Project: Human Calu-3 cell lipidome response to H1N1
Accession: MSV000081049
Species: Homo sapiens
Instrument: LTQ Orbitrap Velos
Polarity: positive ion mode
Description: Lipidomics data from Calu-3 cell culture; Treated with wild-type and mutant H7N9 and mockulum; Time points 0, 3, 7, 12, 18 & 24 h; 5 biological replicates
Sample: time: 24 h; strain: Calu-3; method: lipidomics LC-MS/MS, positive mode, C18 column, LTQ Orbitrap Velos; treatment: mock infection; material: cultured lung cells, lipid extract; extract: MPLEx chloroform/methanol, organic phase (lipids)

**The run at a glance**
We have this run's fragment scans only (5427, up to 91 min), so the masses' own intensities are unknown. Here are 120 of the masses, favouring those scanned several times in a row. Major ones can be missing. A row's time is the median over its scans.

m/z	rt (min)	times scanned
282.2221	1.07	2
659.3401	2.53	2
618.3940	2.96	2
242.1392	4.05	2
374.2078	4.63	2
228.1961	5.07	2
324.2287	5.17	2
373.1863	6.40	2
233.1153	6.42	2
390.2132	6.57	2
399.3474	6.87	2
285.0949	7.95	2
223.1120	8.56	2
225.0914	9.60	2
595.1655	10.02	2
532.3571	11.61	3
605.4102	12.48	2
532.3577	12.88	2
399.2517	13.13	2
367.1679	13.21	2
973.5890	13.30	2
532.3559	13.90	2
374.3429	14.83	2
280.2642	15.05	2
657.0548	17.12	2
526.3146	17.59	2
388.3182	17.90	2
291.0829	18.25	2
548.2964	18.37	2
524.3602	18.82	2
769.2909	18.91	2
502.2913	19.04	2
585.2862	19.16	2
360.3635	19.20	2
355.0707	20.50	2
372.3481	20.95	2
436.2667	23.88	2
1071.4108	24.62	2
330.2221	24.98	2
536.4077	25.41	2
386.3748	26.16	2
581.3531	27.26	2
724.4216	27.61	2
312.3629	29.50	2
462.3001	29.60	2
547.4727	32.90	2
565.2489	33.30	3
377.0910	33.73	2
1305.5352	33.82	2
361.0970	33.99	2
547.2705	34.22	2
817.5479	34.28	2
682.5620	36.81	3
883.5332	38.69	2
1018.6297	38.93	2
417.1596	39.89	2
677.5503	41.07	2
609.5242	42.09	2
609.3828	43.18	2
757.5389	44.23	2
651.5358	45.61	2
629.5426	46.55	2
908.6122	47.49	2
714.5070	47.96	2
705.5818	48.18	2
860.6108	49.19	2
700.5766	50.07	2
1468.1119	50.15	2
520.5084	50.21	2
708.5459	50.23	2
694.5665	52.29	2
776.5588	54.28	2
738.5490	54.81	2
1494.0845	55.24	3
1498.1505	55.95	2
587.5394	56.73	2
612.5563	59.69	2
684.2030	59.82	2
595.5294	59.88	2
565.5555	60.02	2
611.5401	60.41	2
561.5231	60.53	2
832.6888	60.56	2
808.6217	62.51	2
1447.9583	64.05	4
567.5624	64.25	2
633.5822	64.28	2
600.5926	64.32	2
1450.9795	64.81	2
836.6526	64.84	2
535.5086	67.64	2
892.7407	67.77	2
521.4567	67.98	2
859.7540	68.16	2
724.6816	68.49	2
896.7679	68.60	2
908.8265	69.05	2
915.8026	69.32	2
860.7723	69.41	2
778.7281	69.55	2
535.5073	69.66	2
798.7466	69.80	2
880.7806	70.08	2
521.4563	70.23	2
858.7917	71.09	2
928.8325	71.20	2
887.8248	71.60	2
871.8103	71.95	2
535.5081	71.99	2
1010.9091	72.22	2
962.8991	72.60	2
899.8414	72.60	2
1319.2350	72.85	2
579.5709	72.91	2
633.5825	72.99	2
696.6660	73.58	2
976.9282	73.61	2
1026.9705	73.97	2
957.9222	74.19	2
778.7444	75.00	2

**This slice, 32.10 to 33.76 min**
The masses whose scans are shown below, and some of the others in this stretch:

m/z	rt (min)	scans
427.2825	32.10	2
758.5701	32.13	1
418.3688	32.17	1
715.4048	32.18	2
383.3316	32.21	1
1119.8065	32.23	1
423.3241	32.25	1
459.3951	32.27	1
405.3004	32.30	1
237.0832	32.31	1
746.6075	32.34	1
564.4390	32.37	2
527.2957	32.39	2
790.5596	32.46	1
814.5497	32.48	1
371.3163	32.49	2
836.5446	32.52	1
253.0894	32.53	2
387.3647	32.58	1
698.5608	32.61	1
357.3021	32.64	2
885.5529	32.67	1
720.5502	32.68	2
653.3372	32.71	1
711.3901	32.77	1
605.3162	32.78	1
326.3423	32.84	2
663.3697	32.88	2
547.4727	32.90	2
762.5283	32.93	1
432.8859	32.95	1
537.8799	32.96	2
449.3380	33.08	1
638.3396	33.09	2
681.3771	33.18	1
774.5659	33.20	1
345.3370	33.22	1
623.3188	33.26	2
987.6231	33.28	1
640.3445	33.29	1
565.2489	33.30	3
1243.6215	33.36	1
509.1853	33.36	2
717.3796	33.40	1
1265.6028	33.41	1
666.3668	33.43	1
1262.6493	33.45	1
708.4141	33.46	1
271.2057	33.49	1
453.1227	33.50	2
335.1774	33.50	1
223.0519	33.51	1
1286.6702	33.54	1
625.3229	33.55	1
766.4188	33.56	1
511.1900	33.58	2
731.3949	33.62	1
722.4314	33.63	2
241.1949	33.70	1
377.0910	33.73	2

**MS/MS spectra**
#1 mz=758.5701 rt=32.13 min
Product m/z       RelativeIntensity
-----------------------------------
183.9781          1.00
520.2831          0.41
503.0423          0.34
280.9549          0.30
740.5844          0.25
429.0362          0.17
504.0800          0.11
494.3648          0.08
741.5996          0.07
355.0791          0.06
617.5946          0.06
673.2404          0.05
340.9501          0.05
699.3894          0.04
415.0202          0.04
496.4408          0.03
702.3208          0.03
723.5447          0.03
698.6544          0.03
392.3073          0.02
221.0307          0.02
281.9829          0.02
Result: Best ion formula, uncertain: C42H81NO8P+. A better scan would help confirm this. Much of the strong signal is not assigned to this ion.

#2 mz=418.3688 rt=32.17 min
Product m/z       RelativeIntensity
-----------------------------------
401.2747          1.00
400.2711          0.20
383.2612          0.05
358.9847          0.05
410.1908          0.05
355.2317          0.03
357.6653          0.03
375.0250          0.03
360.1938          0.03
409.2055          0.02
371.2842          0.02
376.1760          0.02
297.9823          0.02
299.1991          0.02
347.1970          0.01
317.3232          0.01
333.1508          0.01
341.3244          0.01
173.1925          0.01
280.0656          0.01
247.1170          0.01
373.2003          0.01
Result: Best ion formula, uncertain: C27H48NO2+. Much of the strong signal is not assigned to this ion.

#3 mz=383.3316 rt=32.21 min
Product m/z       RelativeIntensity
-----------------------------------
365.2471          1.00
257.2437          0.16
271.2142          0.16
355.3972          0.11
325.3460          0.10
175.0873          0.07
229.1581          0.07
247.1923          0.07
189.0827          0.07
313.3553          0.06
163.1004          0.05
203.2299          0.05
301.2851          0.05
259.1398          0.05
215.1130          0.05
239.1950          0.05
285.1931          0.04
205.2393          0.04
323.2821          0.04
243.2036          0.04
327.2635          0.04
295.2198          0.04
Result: The ion is C27H43O+. A better scan would help confirm this. Much of the strong signal is not assigned to this ion.

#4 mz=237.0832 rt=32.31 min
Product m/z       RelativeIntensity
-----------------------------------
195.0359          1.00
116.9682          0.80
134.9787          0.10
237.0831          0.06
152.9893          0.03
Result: Reads as inorganic or metal-containing ion. Estimated probability 0.93.

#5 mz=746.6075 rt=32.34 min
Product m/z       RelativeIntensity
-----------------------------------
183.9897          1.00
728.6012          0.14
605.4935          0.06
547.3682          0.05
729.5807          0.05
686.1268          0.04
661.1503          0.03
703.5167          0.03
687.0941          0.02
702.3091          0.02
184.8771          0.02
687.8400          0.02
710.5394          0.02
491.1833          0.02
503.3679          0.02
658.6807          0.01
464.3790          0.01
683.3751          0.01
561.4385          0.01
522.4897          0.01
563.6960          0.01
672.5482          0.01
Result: Best ion formula, uncertain: C42H85NO7P+. A better scan would help confirm this. Much of the strong signal is not assigned to this ion.

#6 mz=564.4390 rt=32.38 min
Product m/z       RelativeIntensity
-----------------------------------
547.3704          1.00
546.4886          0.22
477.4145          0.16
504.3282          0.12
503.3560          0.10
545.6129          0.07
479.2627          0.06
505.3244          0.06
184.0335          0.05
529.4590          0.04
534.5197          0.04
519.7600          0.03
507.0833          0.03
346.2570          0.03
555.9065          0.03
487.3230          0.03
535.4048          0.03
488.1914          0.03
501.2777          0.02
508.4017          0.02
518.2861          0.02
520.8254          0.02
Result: The ion is C30H63NO6P+. A better scan would help confirm this. Much of the strong signal is not assigned to this ion.

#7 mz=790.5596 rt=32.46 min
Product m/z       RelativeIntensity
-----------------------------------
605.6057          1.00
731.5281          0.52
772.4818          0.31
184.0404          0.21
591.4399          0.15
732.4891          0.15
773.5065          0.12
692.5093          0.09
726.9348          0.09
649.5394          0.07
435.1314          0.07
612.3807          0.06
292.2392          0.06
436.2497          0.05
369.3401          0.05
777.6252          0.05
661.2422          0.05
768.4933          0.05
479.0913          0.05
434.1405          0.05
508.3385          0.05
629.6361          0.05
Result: Best ion formula, uncertain: C42H81NO10P+. Estimated probability 0.55. Class: Glycerophospholipids.
Peak assignments: m/z 649.5394 C40H73O6+ loss of C2H8NO4P; m/z 591.4399 C32H64O7P+ loss of C10H17NO3; m/z 508.3385 C25H51NO7P+; m/z 184.0404 C11H6NO2+

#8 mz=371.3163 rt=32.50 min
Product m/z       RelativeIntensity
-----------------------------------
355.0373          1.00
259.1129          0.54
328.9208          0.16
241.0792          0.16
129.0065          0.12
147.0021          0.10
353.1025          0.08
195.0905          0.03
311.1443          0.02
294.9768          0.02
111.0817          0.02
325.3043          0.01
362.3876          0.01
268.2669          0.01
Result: The ion is C22H43O4+. A better scan would help confirm this. Much of the strong signal is not assigned to this ion.

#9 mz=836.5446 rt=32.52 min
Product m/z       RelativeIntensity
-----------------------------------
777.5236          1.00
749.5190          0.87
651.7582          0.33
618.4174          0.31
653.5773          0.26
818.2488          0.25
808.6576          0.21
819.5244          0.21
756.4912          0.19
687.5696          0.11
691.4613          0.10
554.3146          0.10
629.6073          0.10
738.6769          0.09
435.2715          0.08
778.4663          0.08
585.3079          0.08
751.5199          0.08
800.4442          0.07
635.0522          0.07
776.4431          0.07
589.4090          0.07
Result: Best ion formula, uncertain: C46H79NO10P+. A better scan would help confirm this.

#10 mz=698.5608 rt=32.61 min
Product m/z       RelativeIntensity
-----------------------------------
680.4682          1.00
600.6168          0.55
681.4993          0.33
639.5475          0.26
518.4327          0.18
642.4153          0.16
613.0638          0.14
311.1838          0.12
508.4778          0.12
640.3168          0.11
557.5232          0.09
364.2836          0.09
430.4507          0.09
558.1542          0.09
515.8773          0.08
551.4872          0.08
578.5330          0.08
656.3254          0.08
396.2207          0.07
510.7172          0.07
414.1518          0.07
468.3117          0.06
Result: Best ion formula, uncertain: C40H76NO8+. A better scan would help confirm this. Much of the strong signal is not assigned to this ion.

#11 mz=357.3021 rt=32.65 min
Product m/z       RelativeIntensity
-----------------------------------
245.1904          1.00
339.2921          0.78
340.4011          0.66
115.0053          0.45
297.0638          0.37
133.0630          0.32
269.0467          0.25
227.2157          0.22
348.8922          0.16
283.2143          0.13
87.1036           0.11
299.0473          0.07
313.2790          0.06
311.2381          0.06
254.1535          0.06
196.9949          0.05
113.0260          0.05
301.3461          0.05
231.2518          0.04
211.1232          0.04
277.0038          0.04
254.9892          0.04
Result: Best ion formula, uncertain: C21H41O4+. A better scan would help confirm this. Much of the strong signal is not assigned to this ion.

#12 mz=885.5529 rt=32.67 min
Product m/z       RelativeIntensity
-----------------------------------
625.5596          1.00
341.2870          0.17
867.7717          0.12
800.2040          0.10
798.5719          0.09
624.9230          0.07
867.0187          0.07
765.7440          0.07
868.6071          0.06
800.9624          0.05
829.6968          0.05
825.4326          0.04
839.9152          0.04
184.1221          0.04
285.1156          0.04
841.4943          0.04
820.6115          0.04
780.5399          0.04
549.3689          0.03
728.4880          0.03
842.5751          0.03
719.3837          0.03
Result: The ion is C47H82O13P+. A better scan would help confirm this.

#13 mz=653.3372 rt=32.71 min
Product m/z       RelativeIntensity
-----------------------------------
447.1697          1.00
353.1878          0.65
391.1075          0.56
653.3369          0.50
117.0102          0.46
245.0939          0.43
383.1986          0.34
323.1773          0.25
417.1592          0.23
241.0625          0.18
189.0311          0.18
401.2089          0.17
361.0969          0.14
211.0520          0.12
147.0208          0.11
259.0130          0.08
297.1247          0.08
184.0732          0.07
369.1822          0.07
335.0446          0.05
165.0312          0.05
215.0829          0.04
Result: Best ion formula, uncertain: C34H55O8P2+. Estimated probability 0.57.
Peak assignments: m/z 653.3369 precursor; m/z 447.1697 C20H33O7P2+; m/z 417.1592 C19H31O6P2+; m/z 391.1075 C16H25O7P2+; m/z 383.1986 C20H32O5P+; m/z 369.1822 C19H30O5P+; m/z 361.0969 C15H23O6P2+; m/z 353.1878 C19H30O4P+; m/z 335.0446 C12H17O7P2+; m/z 323.1773 C18H28O3P+; m/z 297.1247 C15H22O4P+; m/z 259.0130 C6H13O7P2+; m/z 245.0939 C11H18O4P+; m/z 241.0625 C11H14O4P+; m/z 215.0829 C10H16O3P+; m/z 211.0520 C10H12O3P+; m/z 189.0311 C7H10O4P+; m/z 165.0312 C5H10O4P+; m/z 147.0208 C5H8O3P+

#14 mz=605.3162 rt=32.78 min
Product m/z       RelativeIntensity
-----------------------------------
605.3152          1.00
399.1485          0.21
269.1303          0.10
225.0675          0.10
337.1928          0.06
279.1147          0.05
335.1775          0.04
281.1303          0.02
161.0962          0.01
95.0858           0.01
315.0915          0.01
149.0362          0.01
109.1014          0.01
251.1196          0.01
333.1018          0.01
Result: Likely formula C33H50O6P2 ([M+H]+, ion C33H51O6P2+). Estimated probability 0.77. Class: Benzene and substituted derivatives.
Peak assignments: m/z 605.3152 precursor; m/z 399.1485 C19H29O5P2+; m/z 337.1928 C19H30O3P+; m/z 335.1775 C19H28O3P+; m/z 281.1303 C15H22O3P+; m/z 279.1147 C15H20O3P+; m/z 269.1303 C14H22O3P+; m/z 225.0675 C11H14O3P+; m/z 161.0962 C11H13O+; m/z 95.0858 C7H11+

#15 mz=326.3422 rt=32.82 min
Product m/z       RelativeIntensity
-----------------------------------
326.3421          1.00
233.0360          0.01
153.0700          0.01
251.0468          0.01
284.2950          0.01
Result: Best ion formula, uncertain: C21H44NO+.

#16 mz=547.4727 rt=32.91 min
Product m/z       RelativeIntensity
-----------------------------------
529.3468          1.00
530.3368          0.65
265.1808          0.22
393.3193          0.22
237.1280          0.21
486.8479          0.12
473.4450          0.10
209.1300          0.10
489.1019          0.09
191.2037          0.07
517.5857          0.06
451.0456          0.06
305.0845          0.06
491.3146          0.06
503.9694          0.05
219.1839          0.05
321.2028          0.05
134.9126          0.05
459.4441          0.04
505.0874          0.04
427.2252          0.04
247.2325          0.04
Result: The ion is C35H63O4+. A better scan would help confirm this.

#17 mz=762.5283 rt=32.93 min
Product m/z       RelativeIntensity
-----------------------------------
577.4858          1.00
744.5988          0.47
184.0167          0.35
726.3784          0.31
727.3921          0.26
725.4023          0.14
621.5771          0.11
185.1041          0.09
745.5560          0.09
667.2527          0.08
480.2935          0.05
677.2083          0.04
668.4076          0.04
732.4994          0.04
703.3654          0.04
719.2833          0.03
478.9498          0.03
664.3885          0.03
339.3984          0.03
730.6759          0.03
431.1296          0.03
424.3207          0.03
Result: Best ion formula, uncertain: C40H77NO10P+. Estimated probability 0.57. Class: Glycerophospholipids.
Peak assignments: m/z 184.0167 C7H7NO3P+

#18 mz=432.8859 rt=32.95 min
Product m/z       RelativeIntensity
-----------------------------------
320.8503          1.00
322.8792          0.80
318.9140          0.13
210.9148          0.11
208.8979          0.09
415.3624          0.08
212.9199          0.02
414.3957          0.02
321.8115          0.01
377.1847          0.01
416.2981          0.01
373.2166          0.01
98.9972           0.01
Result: Reads as inorganic or metal-containing ion. A better scan would help confirm this. Estimated probability 0.78.

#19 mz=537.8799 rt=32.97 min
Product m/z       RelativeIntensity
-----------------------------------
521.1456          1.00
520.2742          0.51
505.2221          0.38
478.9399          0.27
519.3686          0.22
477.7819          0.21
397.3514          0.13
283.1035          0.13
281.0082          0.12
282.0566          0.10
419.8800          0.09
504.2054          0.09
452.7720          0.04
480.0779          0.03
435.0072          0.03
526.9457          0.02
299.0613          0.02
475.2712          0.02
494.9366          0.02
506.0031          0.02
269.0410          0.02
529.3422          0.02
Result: Reads as inorganic or metal-containing ion. A better scan would help confirm this. Estimated probability 0.78.

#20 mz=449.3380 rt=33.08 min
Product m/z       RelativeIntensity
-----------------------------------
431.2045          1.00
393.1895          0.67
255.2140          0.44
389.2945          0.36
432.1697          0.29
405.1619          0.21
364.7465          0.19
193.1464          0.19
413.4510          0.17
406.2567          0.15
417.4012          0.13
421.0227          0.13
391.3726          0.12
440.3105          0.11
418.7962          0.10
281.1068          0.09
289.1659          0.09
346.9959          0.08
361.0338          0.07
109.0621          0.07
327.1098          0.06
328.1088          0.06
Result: Best ion formula, uncertain: C26H45N2O4+. A better scan would help confirm this. Much of the strong signal is not assigned to this ion.

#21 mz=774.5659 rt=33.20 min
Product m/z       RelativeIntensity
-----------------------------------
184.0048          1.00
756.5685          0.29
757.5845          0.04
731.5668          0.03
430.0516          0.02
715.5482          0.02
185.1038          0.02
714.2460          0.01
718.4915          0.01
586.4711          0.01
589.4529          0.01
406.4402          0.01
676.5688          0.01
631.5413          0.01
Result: Best ion formula, uncertain: C42H81NO9P+. Much of the strong signal is not assigned to this ion.

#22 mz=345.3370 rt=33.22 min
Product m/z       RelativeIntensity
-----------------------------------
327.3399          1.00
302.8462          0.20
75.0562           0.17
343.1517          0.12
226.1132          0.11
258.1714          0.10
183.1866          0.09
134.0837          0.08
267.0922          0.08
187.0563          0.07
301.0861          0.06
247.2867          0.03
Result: Best ion formula, uncertain: C21H45O3+. Much of the strong signal is not assigned to this ion.

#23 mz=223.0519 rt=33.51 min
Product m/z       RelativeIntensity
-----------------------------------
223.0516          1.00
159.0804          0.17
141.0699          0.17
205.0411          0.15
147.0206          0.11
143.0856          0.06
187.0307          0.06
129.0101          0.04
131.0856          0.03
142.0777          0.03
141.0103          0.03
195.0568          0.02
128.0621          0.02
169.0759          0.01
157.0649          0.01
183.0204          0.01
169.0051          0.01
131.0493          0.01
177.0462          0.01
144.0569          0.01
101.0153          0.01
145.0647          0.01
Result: Best ion formula, uncertain: C12H12ClO2+. The call may need more than this one scan. Estimated probability 0.77.
Peak assignments: m/z 223.0516 precursor; m/z 205.0411 C12H10ClO+ loss of H2O; m/z 195.0568 C11H12ClO+ loss of CO; m/z 187.0307 C12H8Cl+ loss of 2 H2O; m/z 183.0204 C9H8ClO2+ loss of C3H4; m/z 177.0462 C11H10Cl+ loss of CH2O2; m/z 169.0051 C8H6ClO2+ loss of C4H6; m/z 159.0804 C11H11O+ loss of CHClO; m/z 157.0649 C11H9O+ loss of CH3ClO; m/z 147.0206 C6H8ClO2+ loss of C6H4; m/z 145.0647 C10H9O+ loss of C2H3ClO; m/z 143.0856 C11H11+ loss of CHClO2; m/z 142.0777 C11H10+•; m/z 141.0699 C11H9+ loss of CH3ClO2; m/z 141.0103 C7H6ClO+ loss of C5H6O; m/z 131.0856 C10H11+ loss of C2HClO2; m/z 131.0493 C9H7O+ loss of C3H5ClO; m/z 129.0101 C6H6ClO+ loss of C6H6O; m/z 128.0621 C10H8+•; m/z 101.0153 C5H6Cl+ loss of C7H6O2

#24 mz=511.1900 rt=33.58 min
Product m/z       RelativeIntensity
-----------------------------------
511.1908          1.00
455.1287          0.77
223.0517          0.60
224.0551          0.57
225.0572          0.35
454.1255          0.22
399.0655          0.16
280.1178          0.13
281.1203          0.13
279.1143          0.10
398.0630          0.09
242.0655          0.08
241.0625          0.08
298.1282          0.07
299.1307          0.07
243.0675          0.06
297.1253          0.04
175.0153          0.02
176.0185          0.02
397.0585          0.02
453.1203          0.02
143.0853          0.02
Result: Candidate ion formulas, none certain: C27H31N2O6S+, score 0.09. Precursor loses C4H8 to 455.1287.

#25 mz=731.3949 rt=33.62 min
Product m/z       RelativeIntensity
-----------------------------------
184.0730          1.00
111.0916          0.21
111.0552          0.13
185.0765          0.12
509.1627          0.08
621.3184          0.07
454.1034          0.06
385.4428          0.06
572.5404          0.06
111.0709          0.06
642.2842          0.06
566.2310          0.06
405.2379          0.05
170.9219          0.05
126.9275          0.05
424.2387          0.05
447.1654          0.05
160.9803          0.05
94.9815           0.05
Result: Low-mass fragments fit 111.0916 C6H11N2+, 111.0552 C5H7N2O+.

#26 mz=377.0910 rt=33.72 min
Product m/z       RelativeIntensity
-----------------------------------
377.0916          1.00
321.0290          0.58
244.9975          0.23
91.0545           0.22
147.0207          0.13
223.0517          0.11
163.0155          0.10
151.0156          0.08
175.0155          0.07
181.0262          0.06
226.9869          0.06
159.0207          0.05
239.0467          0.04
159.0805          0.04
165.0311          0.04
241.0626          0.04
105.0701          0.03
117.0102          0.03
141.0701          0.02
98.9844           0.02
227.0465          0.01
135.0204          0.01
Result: Reads as metal adduct ion. Estimated probability 0.66.

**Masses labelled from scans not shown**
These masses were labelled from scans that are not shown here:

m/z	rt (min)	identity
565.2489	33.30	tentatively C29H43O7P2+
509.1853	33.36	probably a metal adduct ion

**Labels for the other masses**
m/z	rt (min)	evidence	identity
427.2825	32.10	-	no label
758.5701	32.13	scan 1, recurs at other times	tentatively C42H81NO8P+ (the spectrum may be mixed) (perhaps background, or a peak's tail)
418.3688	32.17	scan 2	tentatively C27H48NO2+ (the spectrum may be mixed)
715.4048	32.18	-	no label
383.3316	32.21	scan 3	probably C27H43O+ (the spectrum may be mixed)
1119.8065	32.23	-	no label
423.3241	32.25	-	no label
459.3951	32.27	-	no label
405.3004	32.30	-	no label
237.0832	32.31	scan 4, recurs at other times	probably an inorganic or metal-containing ion (perhaps background, or a peak's tail)
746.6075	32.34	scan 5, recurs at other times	tentatively C42H85NO7P+ (the spectrum may be mixed) (perhaps background, or a peak's tail)
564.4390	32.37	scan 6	probably C30H63NO6P+ (the spectrum may be mixed)
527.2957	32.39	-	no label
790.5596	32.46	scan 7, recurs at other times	tentatively C42H81NO10P+ (perhaps background, or a peak's tail)
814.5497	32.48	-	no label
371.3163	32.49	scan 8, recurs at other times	probably C22H43O4+ (the spectrum may be mixed) (perhaps background, or a peak's tail)
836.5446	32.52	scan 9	tentatively C46H79NO10P+
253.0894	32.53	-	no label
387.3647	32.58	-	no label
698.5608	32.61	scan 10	tentatively C40H76NO8+ (the spectrum may be mixed)
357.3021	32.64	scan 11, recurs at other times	tentatively C21H41O4+ (the spectrum may be mixed) (perhaps background, or a peak's tail)
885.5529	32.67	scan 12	probably C47H82O13P+
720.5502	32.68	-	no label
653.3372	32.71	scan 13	tentatively C34H55O8P2+
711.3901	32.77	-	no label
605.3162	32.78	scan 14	probably C33H50O6P2 [M+H]+
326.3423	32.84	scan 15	tentatively C21H44NO+
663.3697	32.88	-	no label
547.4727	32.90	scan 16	probably C35H63O4+
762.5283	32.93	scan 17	tentatively C40H77NO10P+
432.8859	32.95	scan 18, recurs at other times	probably an inorganic or metal-containing ion (perhaps background, or a peak's tail)
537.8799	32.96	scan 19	probably an inorganic or metal-containing ion
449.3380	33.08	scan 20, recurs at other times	tentatively C26H45N2O4+ (the spectrum may be mixed) (perhaps background, or a peak's tail)
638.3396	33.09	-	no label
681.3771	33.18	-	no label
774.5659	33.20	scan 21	tentatively C42H81NO9P+ (the spectrum may be mixed)
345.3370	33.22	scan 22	tentatively C21H45O3+ (the spectrum may be mixed)
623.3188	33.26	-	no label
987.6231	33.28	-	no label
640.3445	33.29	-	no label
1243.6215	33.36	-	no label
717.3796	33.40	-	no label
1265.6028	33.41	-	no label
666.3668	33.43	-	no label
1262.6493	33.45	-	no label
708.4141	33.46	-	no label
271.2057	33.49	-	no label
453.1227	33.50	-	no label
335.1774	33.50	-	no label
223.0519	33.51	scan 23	tentatively C12H12ClO2+
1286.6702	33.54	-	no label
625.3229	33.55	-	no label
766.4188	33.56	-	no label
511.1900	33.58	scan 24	no label
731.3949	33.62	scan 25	no label
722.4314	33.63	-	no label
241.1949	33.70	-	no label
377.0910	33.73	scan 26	probably a metal adduct ion